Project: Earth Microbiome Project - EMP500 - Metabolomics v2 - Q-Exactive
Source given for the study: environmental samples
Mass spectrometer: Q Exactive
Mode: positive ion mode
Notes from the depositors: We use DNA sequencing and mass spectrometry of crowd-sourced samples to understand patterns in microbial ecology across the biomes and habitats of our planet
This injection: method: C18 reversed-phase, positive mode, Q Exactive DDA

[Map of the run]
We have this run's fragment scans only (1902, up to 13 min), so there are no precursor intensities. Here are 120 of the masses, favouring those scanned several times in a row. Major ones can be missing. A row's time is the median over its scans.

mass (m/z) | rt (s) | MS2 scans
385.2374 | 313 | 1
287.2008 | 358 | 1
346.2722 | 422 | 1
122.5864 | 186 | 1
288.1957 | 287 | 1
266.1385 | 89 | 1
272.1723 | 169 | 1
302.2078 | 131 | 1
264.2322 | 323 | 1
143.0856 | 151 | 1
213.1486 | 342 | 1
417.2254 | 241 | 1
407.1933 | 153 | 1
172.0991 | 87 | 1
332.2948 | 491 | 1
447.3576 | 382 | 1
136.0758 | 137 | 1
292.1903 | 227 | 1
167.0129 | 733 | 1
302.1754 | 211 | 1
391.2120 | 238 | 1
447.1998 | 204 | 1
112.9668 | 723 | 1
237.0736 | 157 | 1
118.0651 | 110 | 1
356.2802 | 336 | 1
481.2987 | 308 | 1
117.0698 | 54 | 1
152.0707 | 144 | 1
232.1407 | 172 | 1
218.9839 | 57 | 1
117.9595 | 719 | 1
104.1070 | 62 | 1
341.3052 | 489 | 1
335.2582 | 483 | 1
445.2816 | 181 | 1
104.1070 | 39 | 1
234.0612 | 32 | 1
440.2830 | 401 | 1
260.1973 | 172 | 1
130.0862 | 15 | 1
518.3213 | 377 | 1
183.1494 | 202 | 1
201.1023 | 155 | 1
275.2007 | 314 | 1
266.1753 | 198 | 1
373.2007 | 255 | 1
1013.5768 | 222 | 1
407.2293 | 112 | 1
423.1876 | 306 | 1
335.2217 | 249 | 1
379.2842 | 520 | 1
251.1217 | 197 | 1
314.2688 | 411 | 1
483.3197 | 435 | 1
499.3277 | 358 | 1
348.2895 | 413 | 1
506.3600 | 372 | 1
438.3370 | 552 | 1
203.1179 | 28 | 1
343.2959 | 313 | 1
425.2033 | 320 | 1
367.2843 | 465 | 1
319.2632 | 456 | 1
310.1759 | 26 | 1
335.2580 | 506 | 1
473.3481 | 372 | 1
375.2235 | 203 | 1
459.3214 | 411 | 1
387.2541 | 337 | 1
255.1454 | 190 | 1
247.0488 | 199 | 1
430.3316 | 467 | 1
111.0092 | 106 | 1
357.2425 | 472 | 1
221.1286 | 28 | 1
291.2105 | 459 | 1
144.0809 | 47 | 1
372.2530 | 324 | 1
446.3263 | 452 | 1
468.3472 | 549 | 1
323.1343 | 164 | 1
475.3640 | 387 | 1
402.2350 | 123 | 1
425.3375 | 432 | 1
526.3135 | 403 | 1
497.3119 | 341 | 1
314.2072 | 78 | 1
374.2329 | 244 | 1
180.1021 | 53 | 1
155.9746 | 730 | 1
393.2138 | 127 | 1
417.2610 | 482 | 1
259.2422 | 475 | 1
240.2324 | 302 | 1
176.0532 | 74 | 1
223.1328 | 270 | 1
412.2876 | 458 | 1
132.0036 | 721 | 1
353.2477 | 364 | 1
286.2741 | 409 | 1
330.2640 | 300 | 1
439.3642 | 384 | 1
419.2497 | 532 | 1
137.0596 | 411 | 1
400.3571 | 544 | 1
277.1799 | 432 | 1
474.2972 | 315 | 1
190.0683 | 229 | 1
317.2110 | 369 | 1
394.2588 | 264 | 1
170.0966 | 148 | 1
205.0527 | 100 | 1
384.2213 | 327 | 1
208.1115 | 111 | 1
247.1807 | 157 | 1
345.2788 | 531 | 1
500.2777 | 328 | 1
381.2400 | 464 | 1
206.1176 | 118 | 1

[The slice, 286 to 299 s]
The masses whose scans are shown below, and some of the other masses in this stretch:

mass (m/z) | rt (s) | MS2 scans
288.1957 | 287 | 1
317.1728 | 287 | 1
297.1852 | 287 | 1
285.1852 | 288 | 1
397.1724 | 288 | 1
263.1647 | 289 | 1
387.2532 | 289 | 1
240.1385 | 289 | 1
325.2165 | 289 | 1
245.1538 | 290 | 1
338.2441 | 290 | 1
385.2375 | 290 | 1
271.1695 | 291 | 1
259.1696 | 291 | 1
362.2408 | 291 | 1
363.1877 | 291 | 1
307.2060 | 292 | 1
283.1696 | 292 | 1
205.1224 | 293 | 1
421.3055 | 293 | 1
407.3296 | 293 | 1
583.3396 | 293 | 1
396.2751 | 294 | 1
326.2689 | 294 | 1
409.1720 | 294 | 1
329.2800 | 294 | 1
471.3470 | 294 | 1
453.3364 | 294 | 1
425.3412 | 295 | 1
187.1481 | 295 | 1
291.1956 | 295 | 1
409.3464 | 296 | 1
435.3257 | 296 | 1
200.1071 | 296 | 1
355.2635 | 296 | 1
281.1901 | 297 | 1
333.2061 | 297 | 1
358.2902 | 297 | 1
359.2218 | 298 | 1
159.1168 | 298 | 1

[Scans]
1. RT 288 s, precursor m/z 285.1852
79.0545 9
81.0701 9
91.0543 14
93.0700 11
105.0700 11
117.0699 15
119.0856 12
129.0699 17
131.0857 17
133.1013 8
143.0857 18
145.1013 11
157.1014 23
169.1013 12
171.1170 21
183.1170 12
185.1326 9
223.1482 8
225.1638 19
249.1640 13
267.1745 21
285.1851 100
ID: Composition C19H25O2+; not identified further.

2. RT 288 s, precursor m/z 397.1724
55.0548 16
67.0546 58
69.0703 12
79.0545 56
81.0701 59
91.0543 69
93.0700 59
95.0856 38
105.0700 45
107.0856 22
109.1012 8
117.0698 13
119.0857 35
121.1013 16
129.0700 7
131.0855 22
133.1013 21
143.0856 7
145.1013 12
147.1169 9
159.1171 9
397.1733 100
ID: By mass alone: 93.0700 C7H9+, 91.0543 C7H7+, 81.0701 C6H9+, 79.0545 C6H7+, 67.0546 C5H7+. Formula: undetermined. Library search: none.

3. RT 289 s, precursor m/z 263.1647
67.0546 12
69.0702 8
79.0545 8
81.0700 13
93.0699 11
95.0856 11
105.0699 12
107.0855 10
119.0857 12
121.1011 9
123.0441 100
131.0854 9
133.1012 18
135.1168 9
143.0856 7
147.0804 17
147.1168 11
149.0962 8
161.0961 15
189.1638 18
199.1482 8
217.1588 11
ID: Composition C16H23O3+; not identified further.

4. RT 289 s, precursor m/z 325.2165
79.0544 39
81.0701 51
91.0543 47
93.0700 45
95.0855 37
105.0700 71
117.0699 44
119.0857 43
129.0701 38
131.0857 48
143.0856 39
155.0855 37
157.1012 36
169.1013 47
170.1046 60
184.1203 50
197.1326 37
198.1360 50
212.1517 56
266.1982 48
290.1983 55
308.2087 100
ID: Composition C22H29O2+; not identified further. Much of the strong signal is not assigned to this ion.

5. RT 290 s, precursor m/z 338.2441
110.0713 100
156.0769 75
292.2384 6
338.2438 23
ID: Fragment formulas: 292.2384 C17H30N3O+, 156.0769 C6H10N3O2+, 110.0713 C5H8N3+. Level 2: C18H31N3O3 | [M+H]+ | CCCCCCCCCCCC(=O)NC(Cc1c[nH]cn1)C(=O)O The spectrum does not separate it from His-C12:0.

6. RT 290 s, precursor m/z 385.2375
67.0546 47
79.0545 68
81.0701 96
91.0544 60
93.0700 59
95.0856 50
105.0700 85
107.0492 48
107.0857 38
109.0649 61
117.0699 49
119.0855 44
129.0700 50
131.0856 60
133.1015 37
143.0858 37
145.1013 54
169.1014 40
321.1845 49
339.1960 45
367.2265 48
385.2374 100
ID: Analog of Canrenoic acid (CC12CCC(=O)C=C1C=CC1C2CCC2(C)C1CCC2(O)CCC(=O)O); mass difference +26.0157, +C2H2. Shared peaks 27, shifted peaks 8. Ion C24H33O4+, neutral C24H32O4. The formula is firmer than the structure.

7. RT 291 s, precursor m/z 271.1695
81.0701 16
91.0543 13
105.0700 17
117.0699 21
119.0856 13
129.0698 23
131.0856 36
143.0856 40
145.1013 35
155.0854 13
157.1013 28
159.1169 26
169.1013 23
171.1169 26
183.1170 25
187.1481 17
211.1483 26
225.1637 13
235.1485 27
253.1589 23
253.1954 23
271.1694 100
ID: Composition C18H23O2+; not identified further.

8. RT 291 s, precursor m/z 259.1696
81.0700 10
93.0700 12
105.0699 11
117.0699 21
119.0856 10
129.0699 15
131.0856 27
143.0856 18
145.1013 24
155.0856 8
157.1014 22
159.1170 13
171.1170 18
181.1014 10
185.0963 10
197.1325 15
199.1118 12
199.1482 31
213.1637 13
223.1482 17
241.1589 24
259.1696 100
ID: Composition C17H23O2+; not identified further.

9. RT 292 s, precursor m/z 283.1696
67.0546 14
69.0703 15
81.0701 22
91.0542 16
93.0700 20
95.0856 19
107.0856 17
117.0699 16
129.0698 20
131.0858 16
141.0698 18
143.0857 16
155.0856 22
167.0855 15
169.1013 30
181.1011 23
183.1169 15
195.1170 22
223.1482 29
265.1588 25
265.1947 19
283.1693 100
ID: Composition C19H23O2+; not identified further.

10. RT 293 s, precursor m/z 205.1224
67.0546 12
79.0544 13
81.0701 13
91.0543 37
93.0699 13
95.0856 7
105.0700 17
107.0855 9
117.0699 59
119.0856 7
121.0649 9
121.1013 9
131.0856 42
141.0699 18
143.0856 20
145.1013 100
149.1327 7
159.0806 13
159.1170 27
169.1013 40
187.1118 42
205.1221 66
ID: Composition C13H17O2+; not identified further.

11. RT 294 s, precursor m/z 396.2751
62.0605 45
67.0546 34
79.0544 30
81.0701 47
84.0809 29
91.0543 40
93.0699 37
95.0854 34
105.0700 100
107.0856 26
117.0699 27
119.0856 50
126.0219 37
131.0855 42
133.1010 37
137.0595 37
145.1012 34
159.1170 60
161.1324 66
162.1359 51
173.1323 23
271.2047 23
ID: Assigned ions: 161.1324 C12H17+, 159.1170 C12H15+, 119.0856 C9H11+, 105.0700 C8H9+, 81.0701 C6H9+, 62.0605 C2H8NO+. [M+H]+ of C22H37NO5; a weak lead is Prostaglandin D2 ethanolamide, CCCCCC(O)C=CC1C(=O)CC(O)C1CC=CCCCC(=O)NCCO or something close to it.
Chance of each structure for C22H37NO5 [M+H]+: Prostaglandin D2 ethanolamide, CCCCCC(O)C=CC1C(=O)CC(O)C1CC=CCCCC(=O)NCCO 0.19; Prostaglandin H2-ethanolamine, CCCCCC(O)C=CC1C2CC(OO2)C1CC=CCCCC(=O)NCCO 0.10; PGI2-EA, CCCCCC(O)C=CC1C(O)CC2OC(=CCCCC(=O)NCCO)CC21 0.04; something else 0.67

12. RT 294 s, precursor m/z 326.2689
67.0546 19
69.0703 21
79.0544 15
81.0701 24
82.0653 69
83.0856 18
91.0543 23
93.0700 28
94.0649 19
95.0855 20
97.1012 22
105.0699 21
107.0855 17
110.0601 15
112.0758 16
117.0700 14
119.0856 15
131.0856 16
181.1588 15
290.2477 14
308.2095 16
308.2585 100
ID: Precursor loses H2O to 308.2585, 2 H2O to 290.2477. Tentatively the lipid SPB 19:3;O3 (C19H35NO3, [M+H]+).

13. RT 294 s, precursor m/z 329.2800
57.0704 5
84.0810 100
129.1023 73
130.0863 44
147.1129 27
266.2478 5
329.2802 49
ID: Neutral formula C18H36N2O3 ([M+H]+); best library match Lys-C12:0, SMILES CCCCCCCCCCCC(=O)NC(CCCCN)C(=O)O. Chain, branch and double-bond positions are not determined. (Carboxylic acids and derivatives)

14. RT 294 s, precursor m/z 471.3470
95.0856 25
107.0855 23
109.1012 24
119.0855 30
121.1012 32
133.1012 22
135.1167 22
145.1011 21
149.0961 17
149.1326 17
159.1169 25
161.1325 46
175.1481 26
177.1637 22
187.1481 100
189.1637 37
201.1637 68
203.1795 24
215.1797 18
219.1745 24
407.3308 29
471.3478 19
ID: Composition C30H47O4+; not identified further. Likely class: Prenol lipids.

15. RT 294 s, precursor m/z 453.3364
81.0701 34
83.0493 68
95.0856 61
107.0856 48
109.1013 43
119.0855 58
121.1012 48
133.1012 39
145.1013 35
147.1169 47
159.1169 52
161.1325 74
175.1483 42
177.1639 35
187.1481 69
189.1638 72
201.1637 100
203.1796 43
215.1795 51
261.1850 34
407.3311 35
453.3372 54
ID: Composition C30H45O3+; not identified further. Likely class: Prenol lipids.

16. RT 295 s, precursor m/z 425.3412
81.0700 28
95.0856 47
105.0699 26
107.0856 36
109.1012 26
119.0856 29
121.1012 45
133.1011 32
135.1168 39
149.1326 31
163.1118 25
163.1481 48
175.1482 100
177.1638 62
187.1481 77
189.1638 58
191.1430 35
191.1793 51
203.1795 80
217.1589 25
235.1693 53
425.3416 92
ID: Fragments: 235.1693 C15H23O2+, 203.1795 C15H23+, 189.1638 C14H21+, 187.1481 C14H19+, 177.1638 C13H21+, 175.1482 C13H19+. Composition C29H45O2+; not identified further.

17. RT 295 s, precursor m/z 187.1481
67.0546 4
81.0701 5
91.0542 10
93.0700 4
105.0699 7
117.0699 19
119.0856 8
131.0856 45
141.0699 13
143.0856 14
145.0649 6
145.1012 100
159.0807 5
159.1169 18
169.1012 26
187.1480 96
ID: Composition C14H19+; not identified further.

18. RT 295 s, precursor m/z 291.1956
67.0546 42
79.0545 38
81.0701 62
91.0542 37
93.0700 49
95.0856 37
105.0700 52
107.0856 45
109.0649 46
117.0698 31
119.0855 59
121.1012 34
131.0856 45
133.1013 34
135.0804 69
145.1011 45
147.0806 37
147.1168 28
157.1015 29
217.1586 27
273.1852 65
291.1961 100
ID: Fragment formulas: 273.1852 C18H25O2+, 135.0804 C9H11O+, 119.0855 C9H11+, 81.0701 C6H9+. Composition C18H27O3+; not identified further.

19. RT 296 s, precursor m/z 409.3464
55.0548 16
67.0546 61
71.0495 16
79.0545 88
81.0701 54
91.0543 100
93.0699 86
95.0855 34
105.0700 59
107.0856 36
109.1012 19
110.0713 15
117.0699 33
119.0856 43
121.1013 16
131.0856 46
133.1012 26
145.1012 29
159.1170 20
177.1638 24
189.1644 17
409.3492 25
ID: Assigned ions: 105.0700 C8H9+, 93.0699 C7H9+, 91.0543 C7H7+, 81.0701 C6H9+, 79.0545 C6H7+, 67.0546 C5H7+. Composition C29H45O+; not identified further.

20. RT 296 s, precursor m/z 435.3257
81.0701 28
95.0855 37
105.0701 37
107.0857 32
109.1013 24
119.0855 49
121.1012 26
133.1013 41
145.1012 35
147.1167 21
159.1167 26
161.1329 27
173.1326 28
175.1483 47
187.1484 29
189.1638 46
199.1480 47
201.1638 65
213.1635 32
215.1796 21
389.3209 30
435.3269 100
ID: Assigned product ions: 201.1638 C15H21+, 119.0855 C9H11+. Precursor ion composition C30H43O2+; no structure assigned.

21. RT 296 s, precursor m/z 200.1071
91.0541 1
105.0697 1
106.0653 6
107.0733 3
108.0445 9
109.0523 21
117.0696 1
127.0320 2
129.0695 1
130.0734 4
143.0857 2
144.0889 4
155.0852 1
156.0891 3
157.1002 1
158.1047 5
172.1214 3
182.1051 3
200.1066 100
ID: Assigned ions: 108.0445 C6H6NO+, 106.0653 C7H8N+. C13H14NO+; most likely C13H13NO as [M+H]+. No structure assigned. Likely class: Benzene and substituted derivatives.

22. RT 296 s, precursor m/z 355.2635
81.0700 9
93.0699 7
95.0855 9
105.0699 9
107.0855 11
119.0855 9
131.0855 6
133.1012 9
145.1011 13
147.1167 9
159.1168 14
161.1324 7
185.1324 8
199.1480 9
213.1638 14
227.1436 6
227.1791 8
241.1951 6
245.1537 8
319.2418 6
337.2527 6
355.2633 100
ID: Composition C24H35O2+; not identified further. Likely class: Steroids and steroid derivatives.

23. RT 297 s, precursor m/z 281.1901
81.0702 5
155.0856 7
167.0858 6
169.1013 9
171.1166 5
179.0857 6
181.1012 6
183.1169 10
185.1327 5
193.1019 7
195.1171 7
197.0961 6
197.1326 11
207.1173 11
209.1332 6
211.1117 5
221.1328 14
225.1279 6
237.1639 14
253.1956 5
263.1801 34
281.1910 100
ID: Composition C20H25O+; not identified further.

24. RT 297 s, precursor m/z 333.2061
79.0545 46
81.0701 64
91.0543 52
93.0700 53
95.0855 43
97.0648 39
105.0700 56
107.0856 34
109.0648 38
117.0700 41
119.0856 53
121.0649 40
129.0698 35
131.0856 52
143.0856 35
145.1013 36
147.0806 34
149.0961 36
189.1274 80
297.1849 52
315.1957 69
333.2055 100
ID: Fragments: 315.1957 C20H27O3+, 189.1274 C13H17O+. Composition C20H29O4+; not identified further.

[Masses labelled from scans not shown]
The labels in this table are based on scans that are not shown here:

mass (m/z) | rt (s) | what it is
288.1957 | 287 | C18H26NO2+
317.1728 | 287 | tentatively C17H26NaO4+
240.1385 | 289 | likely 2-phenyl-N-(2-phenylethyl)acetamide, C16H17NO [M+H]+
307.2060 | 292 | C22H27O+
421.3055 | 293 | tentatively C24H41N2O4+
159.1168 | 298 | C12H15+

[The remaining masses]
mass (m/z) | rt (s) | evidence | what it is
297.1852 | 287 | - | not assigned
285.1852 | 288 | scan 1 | C19H25O2+
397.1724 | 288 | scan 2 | not assigned
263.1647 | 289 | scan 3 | C16H23O3+
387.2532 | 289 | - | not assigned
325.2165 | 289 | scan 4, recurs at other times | probably C22H29O2+ (the spectrum may be mixed) (perhaps background, or a peak's tail)
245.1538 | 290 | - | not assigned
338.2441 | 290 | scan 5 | putatively CCCCCCCCCCCC(=O)NC(Cc1c[nH]cn1)C(=O)O or an isomer, C18H31N3O3 [M+H]+
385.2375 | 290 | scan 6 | C24H33O4+
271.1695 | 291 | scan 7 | C18H23O2+
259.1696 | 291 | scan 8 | C17H23O2+
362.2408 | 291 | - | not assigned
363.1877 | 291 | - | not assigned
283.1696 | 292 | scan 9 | C19H23O2+
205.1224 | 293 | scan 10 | C13H17O2+
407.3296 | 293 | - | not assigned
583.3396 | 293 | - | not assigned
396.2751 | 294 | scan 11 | tentatively Prostaglandin D2 ethanolamide or an isomer, C22H37NO5 [M+H]+
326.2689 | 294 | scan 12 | tentatively SPB 19:3;O3, C19H35NO3 [M+H]+
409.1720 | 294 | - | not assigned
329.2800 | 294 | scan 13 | putatively Lys-C12:0 or an isomer, C18H36N2O3 [M+H]+
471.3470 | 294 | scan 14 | C30H47O4+
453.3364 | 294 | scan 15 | C30H45O3+
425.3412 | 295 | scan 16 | C29H45O2+
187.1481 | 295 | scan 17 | C14H19+
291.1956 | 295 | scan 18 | C18H27O3+
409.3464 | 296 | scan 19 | C29H45O+
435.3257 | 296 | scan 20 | C30H43O2+
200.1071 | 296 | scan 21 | probably C13H13NO [M+H]+
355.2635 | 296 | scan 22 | C24H35O2+
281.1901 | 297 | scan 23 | C20H25O+
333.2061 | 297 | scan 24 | C20H29O4+
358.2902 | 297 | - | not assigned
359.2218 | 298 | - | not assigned